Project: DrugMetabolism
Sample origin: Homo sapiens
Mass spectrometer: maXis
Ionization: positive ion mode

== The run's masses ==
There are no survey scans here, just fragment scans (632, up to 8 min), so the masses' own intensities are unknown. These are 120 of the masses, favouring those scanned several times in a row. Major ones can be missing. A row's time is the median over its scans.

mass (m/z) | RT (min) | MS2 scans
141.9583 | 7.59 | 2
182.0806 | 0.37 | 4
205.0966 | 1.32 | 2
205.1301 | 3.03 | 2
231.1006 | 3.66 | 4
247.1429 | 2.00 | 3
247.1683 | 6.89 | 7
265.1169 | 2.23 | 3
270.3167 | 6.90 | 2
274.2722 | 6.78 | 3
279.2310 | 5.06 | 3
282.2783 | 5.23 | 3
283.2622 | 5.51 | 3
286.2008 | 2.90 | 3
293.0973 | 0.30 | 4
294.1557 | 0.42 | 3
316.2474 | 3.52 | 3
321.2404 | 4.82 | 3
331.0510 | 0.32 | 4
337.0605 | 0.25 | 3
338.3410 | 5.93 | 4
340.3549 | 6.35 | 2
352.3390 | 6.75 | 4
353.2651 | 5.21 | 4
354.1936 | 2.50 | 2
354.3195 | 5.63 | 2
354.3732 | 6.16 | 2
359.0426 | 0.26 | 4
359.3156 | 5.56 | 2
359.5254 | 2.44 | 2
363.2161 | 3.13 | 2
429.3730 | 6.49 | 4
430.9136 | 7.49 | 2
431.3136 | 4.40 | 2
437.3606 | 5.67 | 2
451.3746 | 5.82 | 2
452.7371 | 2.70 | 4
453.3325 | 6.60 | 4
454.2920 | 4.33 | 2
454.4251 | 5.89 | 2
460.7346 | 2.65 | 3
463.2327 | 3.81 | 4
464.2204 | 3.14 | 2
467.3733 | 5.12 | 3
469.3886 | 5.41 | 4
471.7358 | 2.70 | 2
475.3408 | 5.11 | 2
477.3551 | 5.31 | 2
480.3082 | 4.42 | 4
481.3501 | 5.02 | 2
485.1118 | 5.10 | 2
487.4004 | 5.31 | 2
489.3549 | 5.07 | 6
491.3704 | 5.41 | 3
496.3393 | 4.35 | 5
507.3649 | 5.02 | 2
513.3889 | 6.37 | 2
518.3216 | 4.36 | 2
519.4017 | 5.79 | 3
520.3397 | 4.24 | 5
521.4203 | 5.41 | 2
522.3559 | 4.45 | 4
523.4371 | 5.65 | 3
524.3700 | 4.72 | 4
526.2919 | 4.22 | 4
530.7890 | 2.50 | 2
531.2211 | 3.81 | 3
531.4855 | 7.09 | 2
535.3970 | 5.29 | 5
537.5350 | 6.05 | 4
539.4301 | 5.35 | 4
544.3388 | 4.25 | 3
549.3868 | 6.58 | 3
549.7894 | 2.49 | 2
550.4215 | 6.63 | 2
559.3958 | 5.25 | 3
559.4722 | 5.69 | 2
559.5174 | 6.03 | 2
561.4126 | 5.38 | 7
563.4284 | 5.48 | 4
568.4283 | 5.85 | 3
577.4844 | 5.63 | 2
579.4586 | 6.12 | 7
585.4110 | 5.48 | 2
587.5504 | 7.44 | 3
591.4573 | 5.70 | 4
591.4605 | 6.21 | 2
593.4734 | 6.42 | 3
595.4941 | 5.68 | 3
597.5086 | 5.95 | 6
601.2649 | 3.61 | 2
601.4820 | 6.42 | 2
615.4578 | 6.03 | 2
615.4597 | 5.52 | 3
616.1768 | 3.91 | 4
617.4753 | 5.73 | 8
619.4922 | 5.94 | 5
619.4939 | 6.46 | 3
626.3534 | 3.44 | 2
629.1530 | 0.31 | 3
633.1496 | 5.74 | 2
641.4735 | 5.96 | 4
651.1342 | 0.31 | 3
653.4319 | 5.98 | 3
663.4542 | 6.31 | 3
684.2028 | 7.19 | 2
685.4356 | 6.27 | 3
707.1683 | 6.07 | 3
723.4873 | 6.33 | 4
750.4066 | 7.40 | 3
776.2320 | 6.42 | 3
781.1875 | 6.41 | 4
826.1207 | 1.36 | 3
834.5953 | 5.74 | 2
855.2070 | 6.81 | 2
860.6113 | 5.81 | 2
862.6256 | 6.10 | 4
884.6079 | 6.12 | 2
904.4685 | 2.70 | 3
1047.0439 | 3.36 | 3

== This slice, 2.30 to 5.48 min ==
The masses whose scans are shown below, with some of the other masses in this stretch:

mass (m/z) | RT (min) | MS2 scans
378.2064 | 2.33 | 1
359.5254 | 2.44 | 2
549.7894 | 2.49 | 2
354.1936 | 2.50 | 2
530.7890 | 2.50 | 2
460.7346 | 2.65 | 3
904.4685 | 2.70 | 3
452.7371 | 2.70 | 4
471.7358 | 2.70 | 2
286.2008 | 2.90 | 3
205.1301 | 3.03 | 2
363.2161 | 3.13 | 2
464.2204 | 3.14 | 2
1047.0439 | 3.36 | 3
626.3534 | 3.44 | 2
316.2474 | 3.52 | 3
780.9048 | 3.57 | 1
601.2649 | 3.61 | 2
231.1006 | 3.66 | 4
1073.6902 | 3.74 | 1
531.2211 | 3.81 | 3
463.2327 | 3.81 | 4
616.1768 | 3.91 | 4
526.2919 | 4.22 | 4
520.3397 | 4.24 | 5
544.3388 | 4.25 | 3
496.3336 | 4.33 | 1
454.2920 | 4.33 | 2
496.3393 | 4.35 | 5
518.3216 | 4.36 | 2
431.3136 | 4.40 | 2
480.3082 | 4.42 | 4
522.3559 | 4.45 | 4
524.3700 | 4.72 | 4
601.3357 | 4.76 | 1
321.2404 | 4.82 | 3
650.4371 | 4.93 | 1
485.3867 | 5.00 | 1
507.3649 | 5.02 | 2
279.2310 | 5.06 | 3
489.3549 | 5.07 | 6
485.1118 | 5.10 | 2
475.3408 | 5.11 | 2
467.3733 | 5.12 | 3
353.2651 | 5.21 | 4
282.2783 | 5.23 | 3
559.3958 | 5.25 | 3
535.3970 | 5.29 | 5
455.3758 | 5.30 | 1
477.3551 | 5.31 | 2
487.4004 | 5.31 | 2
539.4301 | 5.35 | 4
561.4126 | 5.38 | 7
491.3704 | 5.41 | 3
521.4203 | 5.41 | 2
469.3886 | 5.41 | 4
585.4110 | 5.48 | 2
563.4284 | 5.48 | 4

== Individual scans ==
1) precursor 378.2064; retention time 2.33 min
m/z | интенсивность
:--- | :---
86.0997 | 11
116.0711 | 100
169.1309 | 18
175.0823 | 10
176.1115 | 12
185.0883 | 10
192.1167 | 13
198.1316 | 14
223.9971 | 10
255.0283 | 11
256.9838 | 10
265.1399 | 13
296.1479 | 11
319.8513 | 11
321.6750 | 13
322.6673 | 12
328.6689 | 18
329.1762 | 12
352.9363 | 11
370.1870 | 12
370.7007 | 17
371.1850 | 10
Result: Low-mass fragments fit 116.0711 C5H10NO2+. Formula: undetermined. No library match.

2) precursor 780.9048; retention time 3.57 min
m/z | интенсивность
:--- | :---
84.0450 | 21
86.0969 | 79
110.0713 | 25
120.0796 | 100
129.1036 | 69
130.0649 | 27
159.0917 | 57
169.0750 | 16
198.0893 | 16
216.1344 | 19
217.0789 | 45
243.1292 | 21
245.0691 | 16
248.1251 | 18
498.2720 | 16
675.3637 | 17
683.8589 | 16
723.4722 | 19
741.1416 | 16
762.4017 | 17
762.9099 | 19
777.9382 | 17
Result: Low-mass fragments fit 130.0649 C9H8N+, 86.0969 C5H12N+, 84.0450 C4H6NO+. Formula: undetermined. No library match.

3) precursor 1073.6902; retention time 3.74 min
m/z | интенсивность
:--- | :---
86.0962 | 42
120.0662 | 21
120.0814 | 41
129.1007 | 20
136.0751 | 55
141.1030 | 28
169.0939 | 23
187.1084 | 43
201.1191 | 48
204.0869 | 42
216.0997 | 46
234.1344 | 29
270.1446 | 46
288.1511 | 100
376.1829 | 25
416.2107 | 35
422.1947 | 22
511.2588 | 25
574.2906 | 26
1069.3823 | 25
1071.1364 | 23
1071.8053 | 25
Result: Low-mass fragments fit 141.1030 C7H13N2O+, 86.0962 C5H12N+. Formula: undetermined. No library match.

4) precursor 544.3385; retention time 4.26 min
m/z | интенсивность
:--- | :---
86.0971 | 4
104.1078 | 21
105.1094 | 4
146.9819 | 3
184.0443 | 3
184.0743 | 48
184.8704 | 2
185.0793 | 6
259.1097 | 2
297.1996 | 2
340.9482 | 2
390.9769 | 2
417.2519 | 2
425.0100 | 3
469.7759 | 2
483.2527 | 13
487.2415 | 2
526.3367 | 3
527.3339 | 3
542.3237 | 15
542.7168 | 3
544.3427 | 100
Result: Tentatively the lipid LPC 20:4 (C28H50NO7P, [M+H]+). Estimated probability 0.68.
Peaks:
- m/z 544.3427 C28H51NO7P+ precursor
- m/z 417.2519 C25H38O3P+
- m/z 146.9819 C4H4O4P+
- m/z 104.1078 C5H14NO+
- m/z 86.0971 C5H12N+

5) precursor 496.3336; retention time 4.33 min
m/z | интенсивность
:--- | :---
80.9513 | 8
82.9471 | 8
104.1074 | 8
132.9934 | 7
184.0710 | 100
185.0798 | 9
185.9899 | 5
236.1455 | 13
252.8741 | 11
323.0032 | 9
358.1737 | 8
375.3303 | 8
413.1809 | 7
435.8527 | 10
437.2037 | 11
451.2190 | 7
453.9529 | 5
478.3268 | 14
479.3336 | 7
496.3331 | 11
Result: The ion is C24H51NO7P+. This scan alone may not settle the call. Estimated probability 0.96.
Peaks:
- m/z 496.3331 C24H51NO7P+ precursor
- m/z 478.3268 C24H49NO6P+ (loss of H2O)
- m/z 185.0798 C9H13O4+
- m/z 184.0710 C5H15NO4P+
- m/z 104.1074 C5H14NO+

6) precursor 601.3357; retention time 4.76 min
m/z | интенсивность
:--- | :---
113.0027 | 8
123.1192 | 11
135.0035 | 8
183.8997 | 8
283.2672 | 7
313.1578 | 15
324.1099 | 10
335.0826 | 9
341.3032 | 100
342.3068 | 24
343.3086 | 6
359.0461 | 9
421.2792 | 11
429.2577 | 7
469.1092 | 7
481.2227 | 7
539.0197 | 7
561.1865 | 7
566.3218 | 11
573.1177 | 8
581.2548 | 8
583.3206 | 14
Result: Tentatively the lipid LPI 18:0 (C27H53O12P, [M+H]+). Estimated probability 0.60.
Peaks:
- m/z 583.3206 C27H52O11P+ (loss of H2O)
- m/z 429.2577 C19H42O8P+
- m/z 421.2792 C21H41O8+
- m/z 341.3032 C21H41O3+

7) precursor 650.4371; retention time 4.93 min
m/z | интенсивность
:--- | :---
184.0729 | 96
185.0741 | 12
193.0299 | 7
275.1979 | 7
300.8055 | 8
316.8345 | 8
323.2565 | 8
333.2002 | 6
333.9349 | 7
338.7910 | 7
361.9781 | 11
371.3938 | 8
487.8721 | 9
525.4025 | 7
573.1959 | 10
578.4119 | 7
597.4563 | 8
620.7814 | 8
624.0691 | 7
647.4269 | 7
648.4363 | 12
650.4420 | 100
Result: Probably PC 25:1;O, C33H64NO9P, as [M+H]+. Estimated probability 0.72.
Peaks:
- m/z 650.4420 C33H65NO9P+ precursor
- m/z 578.4119 C30H61NO7P+ (loss of C3H4O2)
- m/z 323.2565 C20H35O3+
- m/z 275.1979 C18H27O2+
- m/z 184.0729 C5H15NO4P+

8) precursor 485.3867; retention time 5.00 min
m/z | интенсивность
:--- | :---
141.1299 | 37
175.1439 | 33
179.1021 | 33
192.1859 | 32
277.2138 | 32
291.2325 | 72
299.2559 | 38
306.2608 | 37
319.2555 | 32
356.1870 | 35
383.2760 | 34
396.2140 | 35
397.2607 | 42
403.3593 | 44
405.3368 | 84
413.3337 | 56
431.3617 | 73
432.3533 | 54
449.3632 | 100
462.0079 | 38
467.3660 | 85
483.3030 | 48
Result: Precursor loses 2 H2O to 449.3632. Formula: undetermined. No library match.

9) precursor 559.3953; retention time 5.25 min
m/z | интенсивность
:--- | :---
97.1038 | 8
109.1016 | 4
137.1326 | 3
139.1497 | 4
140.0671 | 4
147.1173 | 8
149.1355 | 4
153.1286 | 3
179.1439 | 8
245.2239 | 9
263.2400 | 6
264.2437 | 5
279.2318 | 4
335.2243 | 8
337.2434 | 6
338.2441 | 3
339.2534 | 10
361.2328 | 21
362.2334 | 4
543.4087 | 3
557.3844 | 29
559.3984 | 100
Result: Low-mass fragments fit 137.1326 C10H17+, 109.1016 C8H13+. Formula: undetermined. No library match.

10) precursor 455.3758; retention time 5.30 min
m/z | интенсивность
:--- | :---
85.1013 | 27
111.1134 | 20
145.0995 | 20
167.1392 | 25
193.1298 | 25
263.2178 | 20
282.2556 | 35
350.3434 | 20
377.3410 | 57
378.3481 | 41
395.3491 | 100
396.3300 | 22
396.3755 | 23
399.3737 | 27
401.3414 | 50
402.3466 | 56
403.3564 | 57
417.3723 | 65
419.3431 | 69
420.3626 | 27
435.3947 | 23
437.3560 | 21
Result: Ion formula probably C27H51O5+. This scan alone may not settle the call.

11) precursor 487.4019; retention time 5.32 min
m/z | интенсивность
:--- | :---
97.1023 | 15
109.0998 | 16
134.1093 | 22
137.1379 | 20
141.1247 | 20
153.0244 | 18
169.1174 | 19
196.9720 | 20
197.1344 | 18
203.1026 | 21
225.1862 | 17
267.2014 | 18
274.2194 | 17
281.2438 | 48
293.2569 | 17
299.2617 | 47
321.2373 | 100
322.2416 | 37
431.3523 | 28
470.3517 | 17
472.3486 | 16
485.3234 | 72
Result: Ion formula probably C28H55O6+. This scan alone may not settle the call. Some main peaks are unassigned, so the spectrum may be mixed.

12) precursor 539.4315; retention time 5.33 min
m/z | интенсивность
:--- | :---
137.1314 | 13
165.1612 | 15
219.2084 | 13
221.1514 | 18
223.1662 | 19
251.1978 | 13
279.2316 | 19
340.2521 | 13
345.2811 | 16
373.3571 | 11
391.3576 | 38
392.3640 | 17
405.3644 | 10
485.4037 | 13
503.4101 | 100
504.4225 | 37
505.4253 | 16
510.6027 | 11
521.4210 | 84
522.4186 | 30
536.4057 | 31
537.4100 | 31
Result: Ion formula probably C32H59O6+. This scan alone may not settle the call. Estimated probability 0.78.
Peaks:
- m/z 521.4210 C32H57O5+ (loss of H2O)
- m/z 503.4101 C32H55O4+ (loss of 2 H2O)
- m/z 391.3576 C26H47O2+
- m/z 279.2316 C18H31O2+
- m/z 251.1978 C16H27O2+
- m/z 223.1662 C14H23O2+
- m/z 221.1514 C14H21O2+
- m/z 219.2084 C16H27+
- m/z 137.1314 C10H17+

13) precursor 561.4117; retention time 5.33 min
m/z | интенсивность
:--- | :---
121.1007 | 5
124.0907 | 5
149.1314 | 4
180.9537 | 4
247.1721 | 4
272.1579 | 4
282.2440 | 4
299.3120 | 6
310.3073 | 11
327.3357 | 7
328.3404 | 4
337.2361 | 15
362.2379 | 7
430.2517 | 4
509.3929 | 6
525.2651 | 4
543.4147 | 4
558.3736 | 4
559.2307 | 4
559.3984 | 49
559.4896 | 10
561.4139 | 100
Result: Ion formula probably C32H58NaO6+. This scan alone may not settle the call.

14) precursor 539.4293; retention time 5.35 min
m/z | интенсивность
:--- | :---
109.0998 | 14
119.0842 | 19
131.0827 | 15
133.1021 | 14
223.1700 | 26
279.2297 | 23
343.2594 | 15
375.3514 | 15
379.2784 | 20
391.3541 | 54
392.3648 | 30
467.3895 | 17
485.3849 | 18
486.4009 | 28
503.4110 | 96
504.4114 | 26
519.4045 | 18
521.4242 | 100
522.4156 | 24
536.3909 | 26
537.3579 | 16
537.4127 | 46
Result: Ion formula probably C32H59O6+. This scan alone may not settle the call. Estimated probability 0.78.
Peaks:
- m/z 503.4110 C32H55O4+ (loss of 2 H2O)
- m/z 485.3849 C28H53O6+ (loss of C4H6)
- m/z 467.3895 C32H51O2+
- m/z 391.3541 C26H47O2+
- m/z 279.2297 C18H31O2+
- m/z 223.1700 C14H23O2+
- m/z 133.1021 C10H13+
- m/z 119.0842 C9H11+
- m/z 109.0998 C8H13+

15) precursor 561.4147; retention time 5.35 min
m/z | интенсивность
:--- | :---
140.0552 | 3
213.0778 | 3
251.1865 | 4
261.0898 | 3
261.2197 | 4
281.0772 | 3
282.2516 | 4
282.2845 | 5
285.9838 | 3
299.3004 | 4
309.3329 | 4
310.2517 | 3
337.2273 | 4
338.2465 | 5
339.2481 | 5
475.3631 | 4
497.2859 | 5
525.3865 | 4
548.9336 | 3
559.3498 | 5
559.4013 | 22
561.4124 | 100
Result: Ion formula probably C32H58NaO6+. This scan alone may not settle the call.

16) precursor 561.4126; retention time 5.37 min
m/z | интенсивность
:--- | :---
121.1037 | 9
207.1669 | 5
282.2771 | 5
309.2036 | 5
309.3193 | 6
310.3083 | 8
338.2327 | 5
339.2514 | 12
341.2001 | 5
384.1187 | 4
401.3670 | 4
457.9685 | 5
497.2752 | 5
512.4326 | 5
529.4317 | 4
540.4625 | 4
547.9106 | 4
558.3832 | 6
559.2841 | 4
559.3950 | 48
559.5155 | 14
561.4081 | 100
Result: Ion formula probably C32H58NaO6+. This scan alone may not settle the call.

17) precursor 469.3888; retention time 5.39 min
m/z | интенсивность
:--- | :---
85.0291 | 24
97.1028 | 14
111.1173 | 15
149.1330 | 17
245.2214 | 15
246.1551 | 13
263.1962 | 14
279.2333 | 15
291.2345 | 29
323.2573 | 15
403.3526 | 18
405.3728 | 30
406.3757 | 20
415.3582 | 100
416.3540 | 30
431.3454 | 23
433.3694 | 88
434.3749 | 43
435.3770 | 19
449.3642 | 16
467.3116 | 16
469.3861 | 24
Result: Ion formula probably C28H53O5+. Estimated probability 0.54.
Peaks:
- m/z 469.3861 C28H53O5+ precursor
- m/z 433.3694 C28H49O3+ (loss of 2 H2O)
- m/z 415.3582 C28H47O2+ (loss of 3 H2O)
- m/z 405.3728 C27H49O2+ (loss of CH2O2 + H2O)
- m/z 403.3526 C27H47O2+
- m/z 323.2573 C20H35O3+
- m/z 279.2333 C18H31O2+
- m/z 149.1330 C11H17+
- m/z 111.1173 C8H15+
- m/z 85.0291 C4H5O2+

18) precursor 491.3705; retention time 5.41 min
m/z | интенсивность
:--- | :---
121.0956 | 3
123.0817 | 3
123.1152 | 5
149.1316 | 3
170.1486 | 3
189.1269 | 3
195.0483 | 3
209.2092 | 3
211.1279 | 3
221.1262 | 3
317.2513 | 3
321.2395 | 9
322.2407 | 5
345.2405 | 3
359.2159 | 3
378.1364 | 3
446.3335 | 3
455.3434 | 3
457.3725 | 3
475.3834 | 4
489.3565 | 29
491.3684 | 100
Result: Ion formula probably C30H51O5+. This scan alone may not settle the call.

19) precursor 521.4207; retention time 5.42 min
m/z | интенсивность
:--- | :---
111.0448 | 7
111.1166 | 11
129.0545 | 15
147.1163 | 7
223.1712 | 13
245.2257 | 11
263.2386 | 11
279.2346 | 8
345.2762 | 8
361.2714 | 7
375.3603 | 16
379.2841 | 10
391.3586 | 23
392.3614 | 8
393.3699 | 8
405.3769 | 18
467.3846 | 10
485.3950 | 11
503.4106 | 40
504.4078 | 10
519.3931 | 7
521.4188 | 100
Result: Ion formula probably C32H57O5+. This scan alone may not settle the call. Estimated probability 0.76.
Peaks:
- m/z 521.4188 C32H57O5+ precursor
- m/z 503.4106 C32H55O4+ (loss of H2O)
- m/z 485.3950 C32H53O3+ (loss of 2 H2O)
- m/z 467.3846 C32H51O2+ (loss of 3 H2O)
- m/z 393.3699 C26H49O2+
- m/z 391.3586 C26H47O2+
- m/z 379.2841 C23H39O4+
- m/z 375.3603 C26H47O+
- m/z 361.2714 C23H37O3+
- m/z 345.2762 C23H37O2+
- m/z 245.2257 C18H29+
- m/z 147.1163 C11H15+
- m/z 129.0545 C6H9O3+
- m/z 111.1166 C8H15+
- m/z 111.0448 C6H7O2+

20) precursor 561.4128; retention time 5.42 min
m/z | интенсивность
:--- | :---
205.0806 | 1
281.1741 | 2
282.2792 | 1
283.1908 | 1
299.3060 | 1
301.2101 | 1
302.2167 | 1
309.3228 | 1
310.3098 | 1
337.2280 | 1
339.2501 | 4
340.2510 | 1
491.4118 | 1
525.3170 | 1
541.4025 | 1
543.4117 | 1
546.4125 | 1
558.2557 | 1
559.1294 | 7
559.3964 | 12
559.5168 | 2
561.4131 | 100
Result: Ion formula probably C32H58NaO6+. This scan alone may not settle the call.

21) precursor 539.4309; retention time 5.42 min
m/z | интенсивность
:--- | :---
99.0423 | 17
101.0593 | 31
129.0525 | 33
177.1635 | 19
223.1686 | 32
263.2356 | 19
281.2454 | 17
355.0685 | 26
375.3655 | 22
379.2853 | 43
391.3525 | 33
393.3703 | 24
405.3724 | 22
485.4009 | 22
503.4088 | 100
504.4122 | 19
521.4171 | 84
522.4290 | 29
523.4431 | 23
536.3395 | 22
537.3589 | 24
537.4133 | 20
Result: Ion formula probably C32H59O6+. Estimated probability 0.55.
Peaks:
- m/z 521.4171 C32H57O5+ (loss of H2O)
- m/z 503.4088 C32H55O4+ (loss of 2 H2O)
- m/z 485.4009 C32H53O3+ (loss of 3 H2O)
- m/z 405.3724 C27H49O2+
- m/z 393.3703 C26H49O2+
- m/z 391.3525 C26H47O2+
- m/z 379.2853 C23H39O4+
- m/z 281.2454 C18H33O2+
- m/z 263.2356 C18H31O+
- m/z 223.1686 C14H23O2+
- m/z 177.1635 C13H21+
- m/z 129.0525 C6H9O3+
- m/z 101.0593 C5H9O2+
- m/z 99.0423 C5H7O2+

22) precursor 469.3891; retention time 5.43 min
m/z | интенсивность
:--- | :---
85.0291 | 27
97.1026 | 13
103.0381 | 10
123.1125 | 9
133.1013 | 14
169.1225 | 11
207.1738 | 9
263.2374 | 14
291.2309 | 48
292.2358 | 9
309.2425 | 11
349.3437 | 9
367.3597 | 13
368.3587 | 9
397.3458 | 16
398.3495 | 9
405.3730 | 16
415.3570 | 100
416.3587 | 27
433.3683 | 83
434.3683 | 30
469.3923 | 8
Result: Ion formula probably C28H53O5+. Estimated probability 0.74.
Peaks:
- m/z 433.3683 C28H49O3+ (loss of 2 H2O)
- m/z 415.3570 C28H47O2+ (loss of 3 H2O)
- m/z 405.3730 C27H49O2+ (loss of CH2O2 + H2O)
- m/z 397.3458 C28H45O+
- m/z 349.3437 C24H45O+
- m/z 309.2425 C19H33O3+
- m/z 263.2374 C18H31O+
- m/z 207.1738 C14H23O+
- m/z 169.1225 C10H17O2+
- m/z 133.1013 C10H13+
- m/z 103.0381 C4H7O3+
- m/z 85.0291 C4H5O2+

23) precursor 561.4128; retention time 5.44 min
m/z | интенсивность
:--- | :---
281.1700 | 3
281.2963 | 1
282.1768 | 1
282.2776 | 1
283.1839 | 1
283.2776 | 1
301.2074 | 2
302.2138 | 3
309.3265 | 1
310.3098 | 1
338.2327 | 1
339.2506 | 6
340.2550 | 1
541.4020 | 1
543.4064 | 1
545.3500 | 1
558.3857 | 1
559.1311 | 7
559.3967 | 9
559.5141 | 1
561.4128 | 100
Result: Ion formula probably C32H58NaO6+. This scan alone may not settle the call.

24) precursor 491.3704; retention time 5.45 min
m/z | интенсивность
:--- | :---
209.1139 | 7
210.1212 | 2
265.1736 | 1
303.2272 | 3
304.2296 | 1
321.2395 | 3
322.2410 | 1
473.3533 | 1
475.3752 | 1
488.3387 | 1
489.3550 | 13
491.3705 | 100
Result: Likely formula C28H52O5 ([M+Na]+, ion C28H52NaO5+). Estimated probability 0.79.
Peaks:
- m/z 491.3705 C28H52NaO5+ precursor
- m/z 473.3533 C28H50NaO4+ (loss of H2O)
- m/z 303.2272 C18H32NaO2+
- m/z 265.1736 C14H26NaO3+
- m/z 209.1139 C10H18NaO3+

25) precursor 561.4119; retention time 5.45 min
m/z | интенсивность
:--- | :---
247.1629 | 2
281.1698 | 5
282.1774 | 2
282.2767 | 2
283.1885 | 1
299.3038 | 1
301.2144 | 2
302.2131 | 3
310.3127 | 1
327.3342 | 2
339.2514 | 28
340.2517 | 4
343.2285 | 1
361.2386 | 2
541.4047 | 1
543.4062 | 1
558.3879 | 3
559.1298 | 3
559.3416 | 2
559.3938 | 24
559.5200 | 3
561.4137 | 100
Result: Ion formula probably C32H58NaO6+. This scan alone may not settle the call.

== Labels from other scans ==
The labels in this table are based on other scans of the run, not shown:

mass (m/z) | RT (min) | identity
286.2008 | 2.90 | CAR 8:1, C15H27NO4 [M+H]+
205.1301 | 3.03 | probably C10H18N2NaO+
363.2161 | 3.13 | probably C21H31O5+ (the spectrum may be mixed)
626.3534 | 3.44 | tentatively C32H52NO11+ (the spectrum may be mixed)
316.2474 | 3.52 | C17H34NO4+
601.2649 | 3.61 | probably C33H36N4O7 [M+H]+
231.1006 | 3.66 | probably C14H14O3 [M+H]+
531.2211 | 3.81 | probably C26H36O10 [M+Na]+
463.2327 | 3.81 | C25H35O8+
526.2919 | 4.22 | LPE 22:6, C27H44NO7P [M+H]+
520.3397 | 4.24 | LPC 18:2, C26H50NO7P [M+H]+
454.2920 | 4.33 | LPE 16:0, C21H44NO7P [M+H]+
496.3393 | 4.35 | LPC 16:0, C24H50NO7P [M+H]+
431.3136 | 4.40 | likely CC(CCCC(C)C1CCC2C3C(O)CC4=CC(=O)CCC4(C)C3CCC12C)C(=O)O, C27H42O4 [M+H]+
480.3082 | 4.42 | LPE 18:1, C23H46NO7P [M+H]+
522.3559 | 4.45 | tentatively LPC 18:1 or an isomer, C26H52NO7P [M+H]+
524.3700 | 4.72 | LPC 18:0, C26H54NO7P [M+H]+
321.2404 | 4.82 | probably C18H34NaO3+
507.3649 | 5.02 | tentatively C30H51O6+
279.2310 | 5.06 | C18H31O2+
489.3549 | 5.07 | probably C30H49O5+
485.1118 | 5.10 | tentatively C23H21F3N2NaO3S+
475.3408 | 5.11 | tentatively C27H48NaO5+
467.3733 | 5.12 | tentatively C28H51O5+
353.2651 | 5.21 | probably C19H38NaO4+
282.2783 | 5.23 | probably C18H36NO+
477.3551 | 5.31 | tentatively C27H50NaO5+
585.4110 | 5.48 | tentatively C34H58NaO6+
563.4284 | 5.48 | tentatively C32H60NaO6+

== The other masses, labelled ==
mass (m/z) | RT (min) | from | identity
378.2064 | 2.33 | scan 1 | unknown
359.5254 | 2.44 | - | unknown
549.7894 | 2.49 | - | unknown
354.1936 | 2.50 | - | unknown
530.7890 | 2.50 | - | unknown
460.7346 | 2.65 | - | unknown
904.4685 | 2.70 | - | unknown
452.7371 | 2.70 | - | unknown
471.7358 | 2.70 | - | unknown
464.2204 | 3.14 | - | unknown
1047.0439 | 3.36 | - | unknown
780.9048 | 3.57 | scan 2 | unknown
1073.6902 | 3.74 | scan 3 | unknown
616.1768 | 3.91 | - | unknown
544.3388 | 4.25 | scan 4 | tentatively LPC 20:4, C28H50NO7P [M+H]+
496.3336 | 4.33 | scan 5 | probably C24H51NO7P+
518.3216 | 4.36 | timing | probably [M+Na]+ of the molecule that gives 496.3393 (LPC 16:0)
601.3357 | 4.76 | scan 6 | tentatively LPI 18:0, C27H53O12P [M+H]+
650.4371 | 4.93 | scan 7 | likely PC 25:1;O, C33H64NO9P [M+H]+
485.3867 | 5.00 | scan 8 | unknown
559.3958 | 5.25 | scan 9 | unknown
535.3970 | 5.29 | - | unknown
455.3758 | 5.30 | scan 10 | tentatively C27H51O5+
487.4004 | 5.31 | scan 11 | tentatively C28H55O6+ (the spectrum may be mixed)
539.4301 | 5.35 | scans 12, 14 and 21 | tentatively C32H59O6+
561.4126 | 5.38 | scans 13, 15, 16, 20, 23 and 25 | tentatively C32H58NaO6+
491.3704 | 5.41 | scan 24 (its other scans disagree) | probably C28H52O5 [M+Na]+
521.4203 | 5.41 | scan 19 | tentatively C32H57O5+
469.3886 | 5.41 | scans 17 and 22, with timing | probably [M+H]+ of the molecule that gives 491.3704 (C28H52O5)

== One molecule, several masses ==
- At 4.35 min, 2 masses probably come from one molecule, LPC 16:0 (C24H50NO7P): 496.3393 [M+H]+ and 518.3216 [M+Na]+.
- At 5.41 min, 2 masses probably come from one molecule, C28H52O5: 491.3704 [M+Na]+ and 469.3886 [M+H]+.